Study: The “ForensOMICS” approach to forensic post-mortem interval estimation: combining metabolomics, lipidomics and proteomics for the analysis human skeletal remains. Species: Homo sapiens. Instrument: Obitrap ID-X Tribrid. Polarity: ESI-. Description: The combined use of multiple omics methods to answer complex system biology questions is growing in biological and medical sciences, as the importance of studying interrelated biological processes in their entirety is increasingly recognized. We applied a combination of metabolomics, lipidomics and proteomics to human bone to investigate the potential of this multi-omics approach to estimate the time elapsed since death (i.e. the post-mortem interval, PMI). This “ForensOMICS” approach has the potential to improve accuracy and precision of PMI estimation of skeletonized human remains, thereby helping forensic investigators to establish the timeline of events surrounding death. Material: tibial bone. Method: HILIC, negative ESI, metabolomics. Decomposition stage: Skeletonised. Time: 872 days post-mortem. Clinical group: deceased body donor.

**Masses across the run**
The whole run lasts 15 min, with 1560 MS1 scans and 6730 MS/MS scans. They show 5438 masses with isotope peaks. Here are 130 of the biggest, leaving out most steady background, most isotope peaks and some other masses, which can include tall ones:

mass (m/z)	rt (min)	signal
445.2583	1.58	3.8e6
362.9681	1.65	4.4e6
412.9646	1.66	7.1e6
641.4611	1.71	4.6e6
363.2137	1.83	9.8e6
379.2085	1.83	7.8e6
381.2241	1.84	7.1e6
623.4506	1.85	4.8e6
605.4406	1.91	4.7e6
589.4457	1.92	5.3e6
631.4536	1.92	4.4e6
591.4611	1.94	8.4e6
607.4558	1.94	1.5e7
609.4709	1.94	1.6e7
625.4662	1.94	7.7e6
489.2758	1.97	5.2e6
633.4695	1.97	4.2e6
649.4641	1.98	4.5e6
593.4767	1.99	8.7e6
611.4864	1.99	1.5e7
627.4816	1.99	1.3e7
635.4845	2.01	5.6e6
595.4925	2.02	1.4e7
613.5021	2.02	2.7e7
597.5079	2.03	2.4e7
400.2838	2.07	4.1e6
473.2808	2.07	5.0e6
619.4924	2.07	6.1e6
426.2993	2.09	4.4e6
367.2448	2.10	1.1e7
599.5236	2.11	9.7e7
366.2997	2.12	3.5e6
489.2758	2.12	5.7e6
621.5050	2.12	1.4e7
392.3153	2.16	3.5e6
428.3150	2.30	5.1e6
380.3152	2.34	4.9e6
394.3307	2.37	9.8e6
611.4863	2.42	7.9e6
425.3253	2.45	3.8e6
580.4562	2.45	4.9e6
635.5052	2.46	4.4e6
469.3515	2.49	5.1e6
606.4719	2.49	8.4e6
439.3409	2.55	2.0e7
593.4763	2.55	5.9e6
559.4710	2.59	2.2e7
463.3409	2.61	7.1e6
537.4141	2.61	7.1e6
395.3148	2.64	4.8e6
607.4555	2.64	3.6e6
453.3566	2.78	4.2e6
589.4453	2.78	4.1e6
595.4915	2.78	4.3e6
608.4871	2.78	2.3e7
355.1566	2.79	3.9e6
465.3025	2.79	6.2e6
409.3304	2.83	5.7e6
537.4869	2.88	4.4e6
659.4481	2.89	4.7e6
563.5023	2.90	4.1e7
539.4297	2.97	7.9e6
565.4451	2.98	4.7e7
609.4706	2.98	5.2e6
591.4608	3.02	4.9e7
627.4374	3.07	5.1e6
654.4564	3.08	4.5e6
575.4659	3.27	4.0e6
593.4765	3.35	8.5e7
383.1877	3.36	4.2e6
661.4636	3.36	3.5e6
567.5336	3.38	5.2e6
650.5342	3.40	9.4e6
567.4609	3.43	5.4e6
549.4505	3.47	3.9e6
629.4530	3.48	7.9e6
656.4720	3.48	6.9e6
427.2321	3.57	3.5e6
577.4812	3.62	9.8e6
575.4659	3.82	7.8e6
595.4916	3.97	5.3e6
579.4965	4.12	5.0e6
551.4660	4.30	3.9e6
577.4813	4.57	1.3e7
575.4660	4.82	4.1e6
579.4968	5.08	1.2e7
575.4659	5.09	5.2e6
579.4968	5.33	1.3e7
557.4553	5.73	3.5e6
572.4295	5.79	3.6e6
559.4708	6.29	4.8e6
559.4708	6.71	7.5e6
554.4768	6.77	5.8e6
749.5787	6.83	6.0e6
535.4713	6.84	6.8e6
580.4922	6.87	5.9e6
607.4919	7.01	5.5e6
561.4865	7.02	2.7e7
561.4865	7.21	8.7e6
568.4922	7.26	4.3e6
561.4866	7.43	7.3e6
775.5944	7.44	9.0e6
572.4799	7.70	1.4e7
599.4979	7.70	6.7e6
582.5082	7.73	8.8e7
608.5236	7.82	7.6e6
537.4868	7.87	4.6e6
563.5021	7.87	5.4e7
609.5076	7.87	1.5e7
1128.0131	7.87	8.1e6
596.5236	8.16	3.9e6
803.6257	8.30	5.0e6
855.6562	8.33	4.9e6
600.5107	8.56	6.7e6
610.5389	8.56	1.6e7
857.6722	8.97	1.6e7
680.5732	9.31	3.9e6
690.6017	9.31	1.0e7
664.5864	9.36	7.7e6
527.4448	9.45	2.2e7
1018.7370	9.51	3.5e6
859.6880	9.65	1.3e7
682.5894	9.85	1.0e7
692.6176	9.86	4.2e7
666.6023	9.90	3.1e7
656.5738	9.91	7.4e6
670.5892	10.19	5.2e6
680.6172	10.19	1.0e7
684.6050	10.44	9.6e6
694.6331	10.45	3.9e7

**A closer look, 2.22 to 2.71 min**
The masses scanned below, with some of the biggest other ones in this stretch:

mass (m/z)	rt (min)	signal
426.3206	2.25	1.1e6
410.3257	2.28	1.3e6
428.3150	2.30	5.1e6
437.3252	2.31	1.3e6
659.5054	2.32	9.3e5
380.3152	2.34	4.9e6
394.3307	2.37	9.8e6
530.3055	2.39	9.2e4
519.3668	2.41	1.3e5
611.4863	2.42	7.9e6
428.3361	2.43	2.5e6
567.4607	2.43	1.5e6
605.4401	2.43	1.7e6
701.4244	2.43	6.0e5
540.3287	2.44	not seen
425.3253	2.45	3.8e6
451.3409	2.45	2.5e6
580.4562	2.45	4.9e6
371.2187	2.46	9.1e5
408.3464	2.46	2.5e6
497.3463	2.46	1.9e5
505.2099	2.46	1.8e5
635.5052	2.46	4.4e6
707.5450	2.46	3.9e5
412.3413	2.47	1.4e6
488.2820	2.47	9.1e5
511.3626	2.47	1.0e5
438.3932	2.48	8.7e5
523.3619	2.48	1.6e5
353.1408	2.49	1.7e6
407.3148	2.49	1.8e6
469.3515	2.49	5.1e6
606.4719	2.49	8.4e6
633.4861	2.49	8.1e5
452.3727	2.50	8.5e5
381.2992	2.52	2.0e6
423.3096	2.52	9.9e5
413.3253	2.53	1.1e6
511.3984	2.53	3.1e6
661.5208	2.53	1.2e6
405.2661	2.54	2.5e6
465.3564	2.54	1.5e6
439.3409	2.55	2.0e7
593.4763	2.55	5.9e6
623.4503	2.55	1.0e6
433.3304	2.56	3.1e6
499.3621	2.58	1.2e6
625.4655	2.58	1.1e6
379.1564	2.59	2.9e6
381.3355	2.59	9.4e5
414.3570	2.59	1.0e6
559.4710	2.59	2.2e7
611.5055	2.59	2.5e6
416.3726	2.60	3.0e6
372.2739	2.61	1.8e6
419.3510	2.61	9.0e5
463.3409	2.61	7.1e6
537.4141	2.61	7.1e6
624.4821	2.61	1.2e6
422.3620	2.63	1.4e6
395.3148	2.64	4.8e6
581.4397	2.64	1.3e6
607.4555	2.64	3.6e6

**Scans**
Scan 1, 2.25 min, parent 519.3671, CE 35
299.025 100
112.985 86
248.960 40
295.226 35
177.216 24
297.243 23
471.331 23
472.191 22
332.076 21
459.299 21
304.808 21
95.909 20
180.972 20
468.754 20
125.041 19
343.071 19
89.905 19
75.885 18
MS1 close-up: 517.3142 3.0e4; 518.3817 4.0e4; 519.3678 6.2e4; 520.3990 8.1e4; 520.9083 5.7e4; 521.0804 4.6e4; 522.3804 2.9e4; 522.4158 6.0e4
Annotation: Tentative composition C31H51O6-. Another ion of the same compound would help confirm this. Much of the strong signal is not assigned to this ion.

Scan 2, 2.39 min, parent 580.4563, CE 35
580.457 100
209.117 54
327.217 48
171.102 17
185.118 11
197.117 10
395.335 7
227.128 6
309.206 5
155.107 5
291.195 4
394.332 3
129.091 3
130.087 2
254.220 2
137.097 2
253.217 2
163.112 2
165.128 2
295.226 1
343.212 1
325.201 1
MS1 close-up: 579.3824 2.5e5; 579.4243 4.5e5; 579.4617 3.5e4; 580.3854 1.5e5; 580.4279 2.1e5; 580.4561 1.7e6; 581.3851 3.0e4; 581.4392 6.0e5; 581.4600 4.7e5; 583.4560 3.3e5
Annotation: Candidate ion formulas, none certain: C34H62NO6- 0.76. The first would be C34H63NO6 as [M-H]-. Under C34H62NO6-: fragment formulas: 394.332 C24H44NO3-, 327.217 C18H31O5-, 309.206 C18H29O4-, 291.195 C18H27O3-, 227.128 C12H19O4-, 209.117 C12H17O3-, 197.117 C11H17O3-, 185.118 C10H17O3-, 171.102 C9H15O3-, 155.107 C9H15O2-, 130.087 C6H12NO2-, 129.091 C7H13O2-.

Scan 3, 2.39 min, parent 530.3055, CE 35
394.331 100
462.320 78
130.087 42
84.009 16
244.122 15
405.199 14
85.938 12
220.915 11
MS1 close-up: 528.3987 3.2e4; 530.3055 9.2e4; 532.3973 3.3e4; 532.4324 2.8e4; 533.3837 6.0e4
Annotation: The ion is C24H50ClNO7P-. This scan alone may not settle the call.

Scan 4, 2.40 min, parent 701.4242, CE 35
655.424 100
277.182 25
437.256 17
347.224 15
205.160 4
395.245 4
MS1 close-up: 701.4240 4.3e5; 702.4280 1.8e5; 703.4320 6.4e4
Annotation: The ion is C40H61O10-.
Annotated peaks:
  m/z 277.182 C17H25O3-
  m/z 347.224 C21H31O4-
  m/z 437.256 C24H37O7-
  m/z 655.424 C39H59O8-

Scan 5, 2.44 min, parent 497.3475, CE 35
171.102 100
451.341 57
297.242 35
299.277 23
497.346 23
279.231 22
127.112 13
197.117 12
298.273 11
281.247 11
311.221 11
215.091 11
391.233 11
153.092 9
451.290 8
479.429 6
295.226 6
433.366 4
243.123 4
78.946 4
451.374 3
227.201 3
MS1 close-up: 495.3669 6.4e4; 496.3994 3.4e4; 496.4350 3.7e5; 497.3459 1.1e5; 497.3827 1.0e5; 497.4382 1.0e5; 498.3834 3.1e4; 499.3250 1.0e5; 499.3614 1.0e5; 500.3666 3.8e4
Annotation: Tentative composition C28H49O7-. The spectrum may be mixed.
Annotated peaks:
  m/z 127.112 C8H15O-
  m/z 153.092 C9H13O2-
  m/z 171.102 C9H15O3-
  m/z 197.117 C11H17O3-
  m/z 215.091 C10H15O5-
  m/z 279.231 C18H31O2-
  m/z 281.247 C18H33O2-
  m/z 295.226 C18H31O3-
  m/z 297.242 C18H33O3-
  m/z 311.221 C18H31O4-
  m/z 451.341 C27H47O5-
  m/z 497.346 C28H49O7- precursor

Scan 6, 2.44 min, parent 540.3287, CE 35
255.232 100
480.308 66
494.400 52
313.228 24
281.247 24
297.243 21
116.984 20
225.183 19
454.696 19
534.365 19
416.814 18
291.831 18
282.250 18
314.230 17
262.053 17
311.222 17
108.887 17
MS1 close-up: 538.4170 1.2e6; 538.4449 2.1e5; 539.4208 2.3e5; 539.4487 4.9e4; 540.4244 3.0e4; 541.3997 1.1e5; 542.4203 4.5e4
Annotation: Lipid: LPC 16:0 (C24H50NO7P, [M+HCOO]-).
Annotated peaks:
  m/z 225.183 C14H25O2-
  m/z 255.232 C16H31O2-
  m/z 297.243 C18H33O3-
  m/z 311.222 C18H31O4-
  m/z 314.230 C17H32NO4-
  m/z 480.308 C23H47NO7P-

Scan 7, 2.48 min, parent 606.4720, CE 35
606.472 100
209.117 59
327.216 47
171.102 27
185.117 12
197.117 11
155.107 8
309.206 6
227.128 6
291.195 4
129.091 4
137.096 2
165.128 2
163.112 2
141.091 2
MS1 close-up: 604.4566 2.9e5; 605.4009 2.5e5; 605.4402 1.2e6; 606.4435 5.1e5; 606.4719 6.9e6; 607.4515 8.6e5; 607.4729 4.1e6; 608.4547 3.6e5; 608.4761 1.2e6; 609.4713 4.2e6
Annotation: Candidate ion formulas, none certain: C36H64NO6- 0.61. Under C36H64NO6-: fragments: 327.216 C18H31O5-, 309.206 C18H29O4-, 291.195 C18H27O3-, 227.128 C12H19O4-, 209.117 C12H17O3-, 197.117 C11H17O3-, 185.117 C10H17O3-, 171.102 C9H15O3-, 155.107 C9H15O2-, 129.091 C7H13O2-.

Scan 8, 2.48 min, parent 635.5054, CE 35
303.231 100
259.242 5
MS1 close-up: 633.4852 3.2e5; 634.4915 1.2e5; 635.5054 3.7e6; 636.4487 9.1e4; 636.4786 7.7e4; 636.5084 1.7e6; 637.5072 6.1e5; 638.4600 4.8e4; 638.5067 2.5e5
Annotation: Tentatively CCC=CCC=CCC=CCC=CCCCCCCC(=O)OC(C=CCC=CCC=CCCCCC)CCCCCCCC(=O)O or a related isomer (C42H68O4, [M-H]-).
Annotated peaks:
  m/z 259.242 C19H31-
  m/z 303.231 C20H31O2-

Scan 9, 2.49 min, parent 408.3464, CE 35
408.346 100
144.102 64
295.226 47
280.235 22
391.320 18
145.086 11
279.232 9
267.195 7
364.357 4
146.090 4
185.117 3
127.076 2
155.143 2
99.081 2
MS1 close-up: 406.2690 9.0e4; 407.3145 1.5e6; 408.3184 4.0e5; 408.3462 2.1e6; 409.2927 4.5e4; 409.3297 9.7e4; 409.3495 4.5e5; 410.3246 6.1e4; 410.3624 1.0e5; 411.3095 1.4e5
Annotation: Ion C25H46NO3-, likely [M-H]- of C25H47NO3; structure open.
Annotated peaks:
  m/z 144.102 C7H14NO2-
  m/z 145.086 C7H13O3-
  m/z 267.195 C16H27O3-
  m/z 279.232 C18H31O2-
  m/z 295.226 C18H31O3-
  m/z 364.357 C24H46NO-
  m/z 391.320 C25H43O3-
  m/z 408.346 C25H46NO3- precursor
Candidates for C25H47NO3 [M-H]-, with the chance of each:
  CCCCCCCCC=CCCCCCCCC(=O)NC(CCCCC)C(=O)O (in silico), p=0.07
  none of these, p=0.93

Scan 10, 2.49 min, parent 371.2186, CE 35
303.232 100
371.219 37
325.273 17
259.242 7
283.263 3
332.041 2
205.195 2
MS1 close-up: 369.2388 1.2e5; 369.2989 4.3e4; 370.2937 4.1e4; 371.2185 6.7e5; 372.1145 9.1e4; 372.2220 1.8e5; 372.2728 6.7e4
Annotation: Candidate ion formulas, none certain: C23H31O4- 0.24.

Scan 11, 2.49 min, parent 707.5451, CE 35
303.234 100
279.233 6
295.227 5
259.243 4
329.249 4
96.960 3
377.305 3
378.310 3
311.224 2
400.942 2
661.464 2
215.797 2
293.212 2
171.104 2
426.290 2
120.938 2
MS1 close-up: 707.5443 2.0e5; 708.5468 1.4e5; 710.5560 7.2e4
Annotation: Candidate ion formulas, none certain: C42H75O8- 0.62. Under C42H75O8-: fragment formulas: 303.234 C20H31O2-, 295.227 C18H31O3-, 279.233 C18H31O2-, 259.243 C19H31-.

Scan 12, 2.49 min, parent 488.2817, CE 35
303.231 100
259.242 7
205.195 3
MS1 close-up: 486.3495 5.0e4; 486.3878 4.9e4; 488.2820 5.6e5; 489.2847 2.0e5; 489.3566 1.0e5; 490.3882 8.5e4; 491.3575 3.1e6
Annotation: Candidate ion formulas, none certain: C31H38NO4- 0.58. The first would be C31H39NO4 as [M-H]-. Under C31H38NO4-: assigned ions: 303.231 C20H31O2-, 259.242 C19H31-.

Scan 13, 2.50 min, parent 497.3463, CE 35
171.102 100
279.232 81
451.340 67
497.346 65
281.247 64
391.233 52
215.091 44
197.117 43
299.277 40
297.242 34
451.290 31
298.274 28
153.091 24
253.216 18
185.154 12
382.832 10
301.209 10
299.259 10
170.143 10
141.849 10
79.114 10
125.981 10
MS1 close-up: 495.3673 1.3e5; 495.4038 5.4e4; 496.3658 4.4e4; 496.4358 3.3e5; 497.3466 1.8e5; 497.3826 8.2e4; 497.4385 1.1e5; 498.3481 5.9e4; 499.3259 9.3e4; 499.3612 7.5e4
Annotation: Tentative composition C28H49O7-. The spectrum may be mixed.
Annotated peaks:
  m/z 153.091 C9H13O2-
  m/z 171.102 C9H15O3-
  m/z 185.154 C11H21O2-
  m/z 197.117 C11H17O3-
  m/z 215.091 C10H15O5-
  m/z 253.216 C16H29O2-
  m/z 279.232 C18H31O2-
  m/z 281.247 C18H33O2-
  m/z 297.242 C18H33O3-
  m/z 299.259 C18H35O3-
  m/z 451.340 C27H47O5-
  m/z 497.346 C28H49O7- precursor

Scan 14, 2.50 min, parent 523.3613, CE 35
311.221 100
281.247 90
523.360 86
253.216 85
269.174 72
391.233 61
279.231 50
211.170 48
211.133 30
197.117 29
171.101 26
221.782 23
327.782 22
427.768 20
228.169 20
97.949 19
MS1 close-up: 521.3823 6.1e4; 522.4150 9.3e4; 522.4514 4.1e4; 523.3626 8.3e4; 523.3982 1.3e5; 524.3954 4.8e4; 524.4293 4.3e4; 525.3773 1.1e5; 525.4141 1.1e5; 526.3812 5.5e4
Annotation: The ion is C30H51O7-. Likely class: Glycerolipids. This scan alone may not settle the call. The spectrum may be mixed.
Annotated peaks:
  m/z 171.101 C9H15O3-
  m/z 197.117 C11H17O3-
  m/z 211.133 C12H19O3-
  m/z 211.170 C13H23O2-
  m/z 253.216 C16H29O2-
  m/z 269.174 C15H25O4-
  m/z 279.231 C18H31O2-
  m/z 281.247 C18H33O2-
  m/z 311.221 C18H31O4-
  m/z 523.360 C30H51O7- precursor

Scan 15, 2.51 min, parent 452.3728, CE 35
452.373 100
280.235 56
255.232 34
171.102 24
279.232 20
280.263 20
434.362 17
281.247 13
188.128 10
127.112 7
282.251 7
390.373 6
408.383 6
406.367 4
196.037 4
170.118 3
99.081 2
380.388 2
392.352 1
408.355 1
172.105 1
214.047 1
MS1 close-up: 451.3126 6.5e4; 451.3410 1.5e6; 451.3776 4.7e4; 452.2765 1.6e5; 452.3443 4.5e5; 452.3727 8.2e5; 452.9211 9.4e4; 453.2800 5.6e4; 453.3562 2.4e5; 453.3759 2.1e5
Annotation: Precursor loses H2O to 434.362, CO2 to 408.383.

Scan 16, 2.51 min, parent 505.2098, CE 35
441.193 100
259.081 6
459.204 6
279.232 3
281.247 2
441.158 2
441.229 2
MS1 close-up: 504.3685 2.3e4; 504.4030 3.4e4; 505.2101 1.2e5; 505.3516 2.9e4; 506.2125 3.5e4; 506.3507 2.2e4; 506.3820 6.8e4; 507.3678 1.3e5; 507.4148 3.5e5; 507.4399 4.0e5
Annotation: Precursor loses CH2O2 + H2O to 441.193. Candidate ion formulas, none certain: C23H37O10S- 0.40.

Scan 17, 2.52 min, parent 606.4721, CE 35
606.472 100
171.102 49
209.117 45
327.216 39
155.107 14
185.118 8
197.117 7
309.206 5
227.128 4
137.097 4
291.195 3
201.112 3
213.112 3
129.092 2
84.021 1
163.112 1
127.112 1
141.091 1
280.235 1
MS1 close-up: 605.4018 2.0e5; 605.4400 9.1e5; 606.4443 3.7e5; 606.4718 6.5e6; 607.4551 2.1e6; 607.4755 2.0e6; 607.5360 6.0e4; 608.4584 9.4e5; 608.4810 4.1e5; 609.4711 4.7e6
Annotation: Candidate ion formulas, none certain: C36H64NO6- 0.67. Under C36H64NO6-: peaks explained: 327.216 C18H31O5-, 309.206 C18H29O4-, 291.195 C18H27O3-, 227.128 C12H19O4-, 213.112 C11H17O4-, 209.117 C12H17O3-, 201.112 C10H17O4-, 197.117 C11H17O3-, 185.118 C10H17O3-, 171.102 C9H15O3-, 155.107 C9H15O2-, 137.097 C9H13O-.

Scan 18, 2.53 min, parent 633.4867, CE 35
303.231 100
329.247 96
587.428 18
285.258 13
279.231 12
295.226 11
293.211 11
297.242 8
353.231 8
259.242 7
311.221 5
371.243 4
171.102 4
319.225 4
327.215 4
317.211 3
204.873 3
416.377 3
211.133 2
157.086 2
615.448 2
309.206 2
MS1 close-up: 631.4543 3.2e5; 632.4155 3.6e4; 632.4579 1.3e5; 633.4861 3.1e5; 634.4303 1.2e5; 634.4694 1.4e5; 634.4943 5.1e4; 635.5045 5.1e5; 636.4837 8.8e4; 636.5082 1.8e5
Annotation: The ion is C42H65O4-.
Annotated peaks:
  m/z 259.242 C19H31-
  m/z 279.231 C18H31O2-
  m/z 285.258 C21H33-
  m/z 293.211 C18H29O3-
  m/z 295.226 C18H31O3-
  m/z 297.242 C18H33O3-
  m/z 303.231 C20H31O2-
  m/z 311.221 C18H31O4-
  m/z 329.247 C22H33O2-

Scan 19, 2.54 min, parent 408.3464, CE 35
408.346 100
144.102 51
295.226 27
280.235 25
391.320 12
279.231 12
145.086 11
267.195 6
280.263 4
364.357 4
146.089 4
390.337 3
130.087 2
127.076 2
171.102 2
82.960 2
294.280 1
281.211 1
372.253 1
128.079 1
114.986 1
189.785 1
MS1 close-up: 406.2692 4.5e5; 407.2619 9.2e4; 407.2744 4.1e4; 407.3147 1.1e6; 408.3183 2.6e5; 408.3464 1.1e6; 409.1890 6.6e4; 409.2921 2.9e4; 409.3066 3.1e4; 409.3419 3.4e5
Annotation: Ion C25H46NO3-, likely [M-H]- of C25H47NO3; structure open.
Annotated peaks:
  m/z 127.076 C7H11O2-
  m/z 130.087 C6H12NO2-
  m/z 144.102 C7H14NO2-
  m/z 145.086 C7H13O3-
  m/z 267.195 C16H27O3-
  m/z 279.231 C18H31O2-
  m/z 280.263 C18H34NO-
  m/z 295.226 C18H31O3-
  m/z 364.357 C24H46NO-
  m/z 390.337 C25H44NO2-
  m/z 391.320 C25H43O3-
  m/z 408.346 C25H46NO3- precursor
Candidates for C25H47NO3 [M-H]-, with the chance of each:
  CCCCCCCCC=CCCCCCCCC(=O)NC(CCCCC)C(=O)O (in silico), p=0.07
  none of these, p=0.93

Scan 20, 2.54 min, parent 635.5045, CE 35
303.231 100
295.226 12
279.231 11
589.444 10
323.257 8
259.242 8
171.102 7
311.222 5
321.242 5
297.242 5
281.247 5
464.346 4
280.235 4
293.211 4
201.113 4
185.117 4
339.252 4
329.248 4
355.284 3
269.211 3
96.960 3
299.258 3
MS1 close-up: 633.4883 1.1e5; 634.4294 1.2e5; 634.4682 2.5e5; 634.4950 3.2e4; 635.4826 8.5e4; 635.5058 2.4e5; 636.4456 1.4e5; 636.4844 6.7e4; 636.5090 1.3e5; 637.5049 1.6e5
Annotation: Tentative composition C42H67O4-.
Annotated peaks:
  m/z 171.102 C9H15O3-
  m/z 185.117 C10H17O3-
  m/z 201.113 C10H17O4-
  m/z 259.242 C19H31-
  m/z 279.231 C18H31O2-
  m/z 281.247 C18H33O2-
  m/z 293.211 C18H29O3-
  m/z 295.226 C18H31O3-
  m/z 297.242 C18H33O3-
  m/z 303.231 C20H31O2-
  m/z 311.222 C18H31O4-
  m/z 321.242 C20H33O3-
  m/z 323.257 C20H35O3-

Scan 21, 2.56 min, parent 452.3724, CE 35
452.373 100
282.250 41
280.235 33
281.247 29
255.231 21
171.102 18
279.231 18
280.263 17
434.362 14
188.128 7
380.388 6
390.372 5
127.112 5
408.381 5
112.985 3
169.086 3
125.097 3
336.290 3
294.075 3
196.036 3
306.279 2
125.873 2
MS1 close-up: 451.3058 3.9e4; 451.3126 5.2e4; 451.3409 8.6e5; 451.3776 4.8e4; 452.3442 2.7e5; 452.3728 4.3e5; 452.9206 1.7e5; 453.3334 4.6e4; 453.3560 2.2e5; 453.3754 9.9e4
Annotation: Precursor loses H2O to 434.362. The spectrum may be mixed.

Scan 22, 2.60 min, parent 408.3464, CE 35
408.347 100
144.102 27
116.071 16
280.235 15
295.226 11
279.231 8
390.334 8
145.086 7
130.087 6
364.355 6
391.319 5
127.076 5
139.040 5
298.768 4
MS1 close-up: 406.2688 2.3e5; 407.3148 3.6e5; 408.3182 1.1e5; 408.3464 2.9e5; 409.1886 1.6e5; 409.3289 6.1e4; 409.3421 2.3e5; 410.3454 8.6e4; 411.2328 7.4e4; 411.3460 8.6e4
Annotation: Ion C25H46NO3-, likely [M-H]- of C25H47NO3; structure open.
Annotated peaks:
  m/z 116.071 C5H10NO2-
  m/z 127.076 C7H11O2-
  m/z 130.087 C6H12NO2-
  m/z 139.040 C7H7O3-
  m/z 144.102 C7H14NO2-
  m/z 145.086 C7H13O3-
  m/z 279.231 C18H31O2-
  m/z 295.226 C18H31O3-
  m/z 364.355 C24H46NO-
  m/z 390.334 C25H44NO2-
  m/z 391.319 C25H43O3-
  m/z 408.347 C25H46NO3- precursor
Candidates for C25H47NO3 [M-H]-, with the chance of each:
  CCCCCCCCC=CCCCCCCCC(=O)NC(CCCCC)C(=O)O (in silico), p=0.07
  none of these, p=0.93

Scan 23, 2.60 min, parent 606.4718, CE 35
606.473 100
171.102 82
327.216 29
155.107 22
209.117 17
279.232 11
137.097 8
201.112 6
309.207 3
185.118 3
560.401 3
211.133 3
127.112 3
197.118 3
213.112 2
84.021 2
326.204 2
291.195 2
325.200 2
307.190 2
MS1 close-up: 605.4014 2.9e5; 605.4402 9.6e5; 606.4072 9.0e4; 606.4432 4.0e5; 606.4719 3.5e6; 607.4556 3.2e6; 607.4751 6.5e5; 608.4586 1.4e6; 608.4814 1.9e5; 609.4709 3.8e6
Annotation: Candidate ion formulas, none certain: C36H64NO6- 0.66. The first would be C36H65NO6 as [M-H]-. Under C36H64NO6-: assigned ions: 327.216 C18H31O5-, 309.207 C18H29O4-, 279.232 C18H31O2-, 209.117 C12H17O3-, 201.112 C10H17O4-, 171.102 C9H15O3-, 155.107 C9H15O2-, 137.097 C9H13O-.

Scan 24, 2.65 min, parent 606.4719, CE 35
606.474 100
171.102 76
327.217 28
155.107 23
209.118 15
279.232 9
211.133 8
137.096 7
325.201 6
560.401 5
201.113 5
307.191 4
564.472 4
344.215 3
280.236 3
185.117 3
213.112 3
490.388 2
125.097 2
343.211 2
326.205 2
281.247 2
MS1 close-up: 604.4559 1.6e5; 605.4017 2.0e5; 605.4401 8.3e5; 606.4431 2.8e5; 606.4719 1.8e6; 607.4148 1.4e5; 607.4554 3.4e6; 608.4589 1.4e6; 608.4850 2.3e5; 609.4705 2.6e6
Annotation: Candidate ion formulas, none certain: C36H64NO6- 0.71. Under C36H64NO6-: assigned ions: 327.217 C18H31O5-, 325.201 C18H29O5-, 307.191 C18H27O4-, 279.232 C18H31O2-, 211.133 C12H19O3-, 209.118 C12H17O3-, 201.113 C10H17O4-, 171.102 C9H15O3-, 155.107 C9H15O2-, 137.096 C9H13O-.

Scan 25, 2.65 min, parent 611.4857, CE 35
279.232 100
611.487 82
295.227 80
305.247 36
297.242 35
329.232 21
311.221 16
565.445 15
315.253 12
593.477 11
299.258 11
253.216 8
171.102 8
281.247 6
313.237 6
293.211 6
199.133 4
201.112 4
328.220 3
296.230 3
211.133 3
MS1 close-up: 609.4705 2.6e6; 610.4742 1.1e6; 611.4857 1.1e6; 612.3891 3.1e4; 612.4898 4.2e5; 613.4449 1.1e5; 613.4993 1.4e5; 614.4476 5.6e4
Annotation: Tentative composition C36H67O7-.
Annotated peaks:
  m/z 171.102 C9H15O3-
  m/z 253.216 C16H29O2-
  m/z 279.232 C18H31O2-
  m/z 281.247 C18H33O2-
  m/z 293.211 C18H29O3-
  m/z 295.227 C18H31O3-
  m/z 297.242 C18H33O3-
  m/z 299.258 C18H35O3-
  m/z 305.247 C20H33O2-
  m/z 311.221 C18H31O4-
  m/z 313.237 C18H33O4-
  m/z 315.253 C18H35O4-
  m/z 329.232 C18H33O5-
  m/z 565.445 C34H61O6-
  m/z 593.477 C36H65O6-
  m/z 611.487 C36H67O7- precursor

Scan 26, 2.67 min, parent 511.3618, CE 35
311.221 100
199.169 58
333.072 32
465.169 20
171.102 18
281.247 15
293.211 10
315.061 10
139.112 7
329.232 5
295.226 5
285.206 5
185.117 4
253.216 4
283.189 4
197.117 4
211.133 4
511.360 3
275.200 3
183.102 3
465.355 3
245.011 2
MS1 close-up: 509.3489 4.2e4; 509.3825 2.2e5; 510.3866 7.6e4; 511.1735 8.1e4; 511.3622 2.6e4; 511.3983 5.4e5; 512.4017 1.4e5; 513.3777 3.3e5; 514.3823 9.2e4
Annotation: The ion is C29H51O7-. Likely class: Glycerolipids. This scan alone may not settle the call. The spectrum may be mixed.
Annotated peaks:
  m/z 139.112 C9H15O-
  m/z 171.102 C9H15O3-
  m/z 185.117 C10H17O3-
  m/z 199.169 C12H23O2-
  m/z 281.247 C18H33O2-
  m/z 285.206 C16H29O4-
  m/z 293.211 C18H29O3-
  m/z 295.226 C18H31O3-
  m/z 311.221 C18H31O4-
  m/z 329.232 C18H33O5-
  m/z 511.360 C29H51O7- precursor

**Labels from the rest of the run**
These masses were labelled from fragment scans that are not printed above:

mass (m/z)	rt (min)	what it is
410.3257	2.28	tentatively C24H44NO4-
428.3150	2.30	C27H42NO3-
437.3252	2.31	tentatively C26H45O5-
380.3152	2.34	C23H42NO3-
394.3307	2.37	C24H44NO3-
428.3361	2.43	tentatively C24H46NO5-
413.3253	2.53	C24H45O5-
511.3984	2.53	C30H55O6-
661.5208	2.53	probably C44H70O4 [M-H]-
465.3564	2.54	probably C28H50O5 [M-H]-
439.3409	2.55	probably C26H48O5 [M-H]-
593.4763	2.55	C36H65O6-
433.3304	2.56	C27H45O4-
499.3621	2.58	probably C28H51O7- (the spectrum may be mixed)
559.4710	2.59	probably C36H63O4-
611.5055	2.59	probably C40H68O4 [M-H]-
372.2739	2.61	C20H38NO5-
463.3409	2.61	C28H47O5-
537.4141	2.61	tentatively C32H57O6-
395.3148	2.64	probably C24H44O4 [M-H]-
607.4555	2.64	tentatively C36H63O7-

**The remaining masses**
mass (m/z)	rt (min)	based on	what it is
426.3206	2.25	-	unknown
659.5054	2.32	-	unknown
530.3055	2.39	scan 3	probably C24H50ClNO7P-
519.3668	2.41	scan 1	tentatively C31H51O6- (the spectrum may be mixed)
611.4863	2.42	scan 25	tentatively C36H67O7-
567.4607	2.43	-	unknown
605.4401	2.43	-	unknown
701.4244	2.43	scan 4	C40H61O10-
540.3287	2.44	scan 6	LPC 16:0, C24H50NO7P [M+HCOO]- (not in the survey scan, so doubtful)
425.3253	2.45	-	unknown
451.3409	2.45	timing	probably [M-H]- of the molecule that gives 511.3626 (C27H48O5)
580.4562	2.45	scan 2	unknown
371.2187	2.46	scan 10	unknown
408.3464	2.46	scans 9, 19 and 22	probably C25H47NO3 [M-H]-
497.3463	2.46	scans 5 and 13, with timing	probably [M+HCOO]- of the molecule that gives 511.3626 (C27H48O5)
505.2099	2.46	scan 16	unknown
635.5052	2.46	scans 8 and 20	tentatively CCC=CCC=CCC=CCC=CCCCCCCC(=O)OC(C=CCC=CCC=CCCCCC)CCCCCCCC(=O)O or an isomer, C42H68O4 [M-H]-
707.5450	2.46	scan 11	unknown
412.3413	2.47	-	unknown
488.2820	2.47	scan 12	unknown
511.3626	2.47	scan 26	probably C29H51O7- (the spectrum may be mixed), which with 451.3409 and 497.3463 fits [M+CH3COO]- of C27H48O5
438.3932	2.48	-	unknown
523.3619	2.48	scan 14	probably C30H51O7- (the spectrum may be mixed)
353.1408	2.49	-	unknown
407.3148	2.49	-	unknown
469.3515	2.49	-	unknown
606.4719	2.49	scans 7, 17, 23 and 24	unknown
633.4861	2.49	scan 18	C42H65O4-
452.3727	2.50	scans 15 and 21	unknown
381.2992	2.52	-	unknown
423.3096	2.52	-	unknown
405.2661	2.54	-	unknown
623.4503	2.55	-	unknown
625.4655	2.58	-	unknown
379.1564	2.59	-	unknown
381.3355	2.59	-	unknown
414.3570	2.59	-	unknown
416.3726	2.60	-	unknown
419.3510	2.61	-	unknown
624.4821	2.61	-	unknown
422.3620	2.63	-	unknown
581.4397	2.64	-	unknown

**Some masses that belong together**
- At 2.47 min, 3 masses probably come from one molecule, C27H48O5: 511.3626 [M+CH3COO]-, 451.3409 [M-H]- and 497.3463 [M+HCOO]-.